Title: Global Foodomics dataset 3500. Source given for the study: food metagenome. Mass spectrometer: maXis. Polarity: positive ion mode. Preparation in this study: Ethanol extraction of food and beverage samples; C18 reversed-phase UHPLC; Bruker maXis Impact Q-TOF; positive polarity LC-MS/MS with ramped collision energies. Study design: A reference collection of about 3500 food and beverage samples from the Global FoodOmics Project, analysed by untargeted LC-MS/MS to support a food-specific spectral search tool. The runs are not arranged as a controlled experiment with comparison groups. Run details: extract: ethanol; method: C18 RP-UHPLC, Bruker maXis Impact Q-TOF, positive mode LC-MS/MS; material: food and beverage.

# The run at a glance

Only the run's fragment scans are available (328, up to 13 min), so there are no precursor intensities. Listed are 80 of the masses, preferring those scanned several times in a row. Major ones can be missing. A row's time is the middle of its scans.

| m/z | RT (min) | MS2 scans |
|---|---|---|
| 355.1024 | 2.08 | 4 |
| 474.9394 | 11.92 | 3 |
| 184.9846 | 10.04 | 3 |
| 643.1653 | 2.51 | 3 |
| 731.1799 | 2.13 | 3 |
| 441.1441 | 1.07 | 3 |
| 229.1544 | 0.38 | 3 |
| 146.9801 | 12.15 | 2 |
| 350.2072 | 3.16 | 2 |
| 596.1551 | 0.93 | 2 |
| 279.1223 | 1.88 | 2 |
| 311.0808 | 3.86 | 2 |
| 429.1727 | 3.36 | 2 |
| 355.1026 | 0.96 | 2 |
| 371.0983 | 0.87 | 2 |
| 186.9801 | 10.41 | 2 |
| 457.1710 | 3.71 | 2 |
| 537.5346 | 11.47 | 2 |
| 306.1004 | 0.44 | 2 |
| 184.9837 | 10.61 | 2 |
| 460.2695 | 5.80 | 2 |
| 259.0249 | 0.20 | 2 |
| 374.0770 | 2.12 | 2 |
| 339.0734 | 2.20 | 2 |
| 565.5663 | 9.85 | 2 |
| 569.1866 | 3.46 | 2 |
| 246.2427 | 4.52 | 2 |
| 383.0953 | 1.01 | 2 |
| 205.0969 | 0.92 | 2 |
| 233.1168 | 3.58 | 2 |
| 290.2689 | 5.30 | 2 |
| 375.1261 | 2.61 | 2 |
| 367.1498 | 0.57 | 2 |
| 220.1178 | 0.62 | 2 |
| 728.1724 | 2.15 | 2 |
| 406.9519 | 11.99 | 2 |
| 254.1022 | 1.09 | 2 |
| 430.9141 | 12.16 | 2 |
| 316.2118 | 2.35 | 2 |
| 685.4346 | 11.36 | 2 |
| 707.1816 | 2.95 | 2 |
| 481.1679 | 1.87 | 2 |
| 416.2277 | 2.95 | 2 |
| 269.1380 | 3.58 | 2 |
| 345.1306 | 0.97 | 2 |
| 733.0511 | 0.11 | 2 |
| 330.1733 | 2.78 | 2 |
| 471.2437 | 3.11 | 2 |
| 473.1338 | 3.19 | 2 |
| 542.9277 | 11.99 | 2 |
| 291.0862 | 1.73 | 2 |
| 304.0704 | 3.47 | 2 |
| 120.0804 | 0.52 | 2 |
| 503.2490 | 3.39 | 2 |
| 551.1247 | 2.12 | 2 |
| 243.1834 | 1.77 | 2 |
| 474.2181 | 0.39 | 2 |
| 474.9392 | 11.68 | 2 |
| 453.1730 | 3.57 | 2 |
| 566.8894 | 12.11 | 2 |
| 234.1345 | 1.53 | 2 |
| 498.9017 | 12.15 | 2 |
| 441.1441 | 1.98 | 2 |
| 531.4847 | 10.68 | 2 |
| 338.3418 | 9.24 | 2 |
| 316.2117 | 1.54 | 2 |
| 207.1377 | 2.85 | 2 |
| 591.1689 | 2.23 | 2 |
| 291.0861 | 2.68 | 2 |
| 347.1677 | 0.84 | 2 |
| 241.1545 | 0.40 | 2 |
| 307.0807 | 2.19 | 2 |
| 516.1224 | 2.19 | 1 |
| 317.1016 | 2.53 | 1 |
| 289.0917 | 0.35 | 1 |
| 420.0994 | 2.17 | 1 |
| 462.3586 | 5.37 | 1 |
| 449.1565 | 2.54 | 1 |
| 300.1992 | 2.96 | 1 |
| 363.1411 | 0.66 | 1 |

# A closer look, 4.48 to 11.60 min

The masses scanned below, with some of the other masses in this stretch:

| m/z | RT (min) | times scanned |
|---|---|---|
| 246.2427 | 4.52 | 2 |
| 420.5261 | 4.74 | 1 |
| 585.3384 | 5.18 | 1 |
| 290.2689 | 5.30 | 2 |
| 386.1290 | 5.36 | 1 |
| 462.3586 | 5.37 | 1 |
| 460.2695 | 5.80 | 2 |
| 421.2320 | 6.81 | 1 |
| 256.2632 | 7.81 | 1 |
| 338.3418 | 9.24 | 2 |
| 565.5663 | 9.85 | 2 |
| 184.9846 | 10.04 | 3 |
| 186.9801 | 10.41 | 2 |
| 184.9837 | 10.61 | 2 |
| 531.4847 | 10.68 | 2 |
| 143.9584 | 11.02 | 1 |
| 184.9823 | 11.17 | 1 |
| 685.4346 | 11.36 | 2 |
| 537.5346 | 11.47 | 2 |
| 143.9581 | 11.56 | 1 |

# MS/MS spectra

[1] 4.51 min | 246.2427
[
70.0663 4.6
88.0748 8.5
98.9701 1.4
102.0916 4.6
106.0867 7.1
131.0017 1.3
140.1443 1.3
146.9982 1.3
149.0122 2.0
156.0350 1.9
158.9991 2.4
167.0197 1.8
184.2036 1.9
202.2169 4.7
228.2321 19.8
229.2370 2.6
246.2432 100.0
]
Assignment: Ion formula C14H32NO2+; adduct and structure open. This scan alone may not settle the call.
Peak formulas, by exact mass: 246.2432 = C14H32NO2+ precursor | 228.2321 = C14H30NO+ loss of H2O | 202.2169 = C12H28NO+ loss of C2H4O

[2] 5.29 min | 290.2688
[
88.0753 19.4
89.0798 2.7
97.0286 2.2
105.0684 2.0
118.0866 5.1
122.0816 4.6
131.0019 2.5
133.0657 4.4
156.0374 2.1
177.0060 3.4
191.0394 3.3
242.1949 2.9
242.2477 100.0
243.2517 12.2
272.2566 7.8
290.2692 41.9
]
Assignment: C16H36NO3+; most likely C16H35NO3 as [M+H]+. No structure assigned. Likely class: Organonitrogen compounds.
Peak formulas, by exact mass: 290.2692 = C16H36NO3+ precursor | 272.2566 = C16H34NO2+ loss of H2O | 242.2477 = C15H32NO+ loss of CH4O2 | 122.0816 = C4H12NO3+ | 118.0866 = C5H12NO2+ | 88.0753 = C4H10NO+
Ranked candidates for C16H35NO3 [M+H]+: N,N-bis(2-hydroxyethyl)dodecan-1-amine oxide, CCCCCCCCCCCC[N+]([O-])(CCO)CCO, p=0.46 | other, p=0.54

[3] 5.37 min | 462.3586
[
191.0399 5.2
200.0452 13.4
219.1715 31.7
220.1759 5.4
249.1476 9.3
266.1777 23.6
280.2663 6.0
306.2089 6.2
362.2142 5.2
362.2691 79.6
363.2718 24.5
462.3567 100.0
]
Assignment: Ion formula C28H48NO4+; adduct and structure open. This scan alone may not settle the call.

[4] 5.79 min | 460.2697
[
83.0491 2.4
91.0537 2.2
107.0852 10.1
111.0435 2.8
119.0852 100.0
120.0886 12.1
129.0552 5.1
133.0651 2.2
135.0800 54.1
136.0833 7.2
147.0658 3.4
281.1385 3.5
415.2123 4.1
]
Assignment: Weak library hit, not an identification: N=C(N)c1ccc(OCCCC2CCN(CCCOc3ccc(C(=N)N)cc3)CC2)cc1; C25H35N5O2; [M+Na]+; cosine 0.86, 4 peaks. By mass alone: 135.0800 C9H11O+, 119.0852 C9H11+, 107.0852 C8H11+.

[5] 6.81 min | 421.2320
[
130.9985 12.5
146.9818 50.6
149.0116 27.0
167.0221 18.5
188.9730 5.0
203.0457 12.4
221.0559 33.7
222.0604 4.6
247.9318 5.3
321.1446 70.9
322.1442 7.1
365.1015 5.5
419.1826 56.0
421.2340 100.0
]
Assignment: Ion formula C18H39NaO7P+; adduct and structure open. This scan alone may not settle the call.

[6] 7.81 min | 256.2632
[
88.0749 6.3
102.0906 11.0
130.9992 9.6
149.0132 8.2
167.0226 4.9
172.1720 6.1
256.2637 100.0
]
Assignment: C16H34NO+; most likely C16H33NO as [M+H]+. No structure assigned.

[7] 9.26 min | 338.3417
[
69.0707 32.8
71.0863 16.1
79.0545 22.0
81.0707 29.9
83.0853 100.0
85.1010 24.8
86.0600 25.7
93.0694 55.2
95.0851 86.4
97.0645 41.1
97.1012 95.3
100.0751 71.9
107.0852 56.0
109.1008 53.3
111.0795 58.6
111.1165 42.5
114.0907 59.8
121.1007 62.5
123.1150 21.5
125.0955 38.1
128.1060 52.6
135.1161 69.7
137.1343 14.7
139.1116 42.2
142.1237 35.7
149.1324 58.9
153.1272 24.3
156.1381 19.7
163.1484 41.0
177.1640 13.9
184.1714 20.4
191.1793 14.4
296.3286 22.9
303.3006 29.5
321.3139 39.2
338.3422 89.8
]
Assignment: C22H44NO+; most likely C22H43NO as [M+H]+. No structure assigned. Likely class: Fatty Acyls.
Peak formulas, by exact mass: 338.3422 = C22H44NO+ precursor | 321.3139 = C22H41O+ loss of NH3 | 177.1640 = C13H21+ | 163.1484 = C12H19+ | 156.1381 = C9H18NO+ | 153.1272 = C10H17O+ | 149.1324 = C11H17+ | 139.1116 = C9H15O+ | 135.1161 = C10H15+ | 128.1060 = C7H14NO+ | 125.0955 = C8H13O+ | 121.1007 = C9H13+ | 114.0907 = C6H12NO+ | 111.1165 = C8H15+ | 111.0795 = C7H11O+ | 109.1008 = C8H13+ | 107.0852 = C8H11+ | 100.0751 = C5H10NO+ | 97.1012 = C7H13+ | 97.0645 = C6H9O+ | 95.0851 = C7H11+ | 93.0694 = C7H9+ | 86.0600 = C4H8NO+ | 85.1010 = C6H13+ | 83.0853 = C6H11+ | 79.0545 = C6H7+ | 71.0863 = C5H11+ | 69.0707 = C5H9+

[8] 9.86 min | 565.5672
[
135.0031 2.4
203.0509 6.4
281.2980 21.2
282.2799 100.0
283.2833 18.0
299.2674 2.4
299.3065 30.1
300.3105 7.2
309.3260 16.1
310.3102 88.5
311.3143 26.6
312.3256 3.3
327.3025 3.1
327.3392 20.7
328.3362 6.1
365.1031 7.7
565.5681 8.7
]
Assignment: Ion formula probably C36H73N2O2+. This spectrum alone may not be enough to confirm it.

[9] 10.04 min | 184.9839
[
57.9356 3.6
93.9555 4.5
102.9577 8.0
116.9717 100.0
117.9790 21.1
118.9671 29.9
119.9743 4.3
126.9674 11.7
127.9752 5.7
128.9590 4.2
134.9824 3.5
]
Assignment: Likely inorganic or metal-containing ion.

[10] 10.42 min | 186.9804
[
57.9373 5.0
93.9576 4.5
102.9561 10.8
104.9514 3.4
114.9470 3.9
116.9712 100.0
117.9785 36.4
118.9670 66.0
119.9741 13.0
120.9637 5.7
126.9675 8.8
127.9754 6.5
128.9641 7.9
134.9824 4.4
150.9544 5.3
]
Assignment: Likely inorganic or metal-containing ion.

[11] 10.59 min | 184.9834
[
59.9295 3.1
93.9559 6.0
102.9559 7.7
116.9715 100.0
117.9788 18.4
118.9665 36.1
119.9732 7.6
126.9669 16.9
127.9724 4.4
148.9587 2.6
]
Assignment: Likely inorganic or metal-containing ion.

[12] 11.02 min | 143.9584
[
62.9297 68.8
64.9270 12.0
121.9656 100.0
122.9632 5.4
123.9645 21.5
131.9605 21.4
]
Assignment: Likely inorganic or metal-containing ion.

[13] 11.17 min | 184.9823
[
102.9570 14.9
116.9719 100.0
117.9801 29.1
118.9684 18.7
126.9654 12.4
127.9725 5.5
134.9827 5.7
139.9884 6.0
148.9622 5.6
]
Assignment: Likely inorganic or metal-containing ion.

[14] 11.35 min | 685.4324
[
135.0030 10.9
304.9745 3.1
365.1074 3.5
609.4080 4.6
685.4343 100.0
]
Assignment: Ion formula probably C42H63NaO4P+. This ion alone may not settle the call.

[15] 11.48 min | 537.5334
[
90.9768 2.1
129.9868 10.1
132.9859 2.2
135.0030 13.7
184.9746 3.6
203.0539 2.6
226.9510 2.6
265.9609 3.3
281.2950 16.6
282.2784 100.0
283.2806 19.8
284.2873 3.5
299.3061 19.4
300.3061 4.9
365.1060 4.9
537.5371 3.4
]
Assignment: [M+H]+ of C34H68N2O2; a weak lead is N-[2-(hexadecanoylamino)ethyl]hexadecanamide, CCCCCCCCCCCCCCCC(=O)NCCNC(=O)CCCCCCCCCCCCCCC or something close to it. This scan alone may not settle the call.
Peak formulas, by exact mass: 537.5371 = C34H69N2O2+ precursor | 299.3061 = C18H39N2O+ | 282.2784 = C18H36NO+ | 281.2950 = C18H37N2+

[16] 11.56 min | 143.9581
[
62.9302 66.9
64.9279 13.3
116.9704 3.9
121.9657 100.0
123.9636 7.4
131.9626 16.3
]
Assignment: Likely inorganic or metal-containing ion.

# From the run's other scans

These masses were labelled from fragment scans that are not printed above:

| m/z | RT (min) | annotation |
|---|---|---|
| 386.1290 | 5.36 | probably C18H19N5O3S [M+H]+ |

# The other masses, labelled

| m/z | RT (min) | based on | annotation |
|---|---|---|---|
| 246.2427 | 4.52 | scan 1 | probably C14H32NO2+ |
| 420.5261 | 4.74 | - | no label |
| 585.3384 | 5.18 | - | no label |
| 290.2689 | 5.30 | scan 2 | probably C16H35NO3 [M+H]+ |
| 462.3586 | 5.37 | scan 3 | probably C28H48NO4+ |
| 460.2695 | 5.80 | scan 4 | no label |
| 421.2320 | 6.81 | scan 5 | probably C18H39NaO7P+ |
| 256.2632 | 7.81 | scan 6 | probably C16H33NO [M+H]+ |
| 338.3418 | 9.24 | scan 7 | probably C22H43NO [M+H]+ |
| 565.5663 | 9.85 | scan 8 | tentatively C36H73N2O2+ |
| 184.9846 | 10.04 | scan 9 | probably an inorganic or metal-containing ion |
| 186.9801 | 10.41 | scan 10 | probably an inorganic or metal-containing ion |
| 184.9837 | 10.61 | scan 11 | probably an inorganic or metal-containing ion |
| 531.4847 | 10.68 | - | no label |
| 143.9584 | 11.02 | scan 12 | probably an inorganic or metal-containing ion |
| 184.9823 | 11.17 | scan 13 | probably an inorganic or metal-containing ion |
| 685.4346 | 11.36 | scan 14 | tentatively C42H63NaO4P+ |
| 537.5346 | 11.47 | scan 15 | tentatively N-[2-(hexadecanoylamino)ethyl]hexadecanamide or an isomer, C34H68N2O2 [M+H]+, usually a lab contaminant |
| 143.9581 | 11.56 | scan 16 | probably an inorganic or metal-containing ion |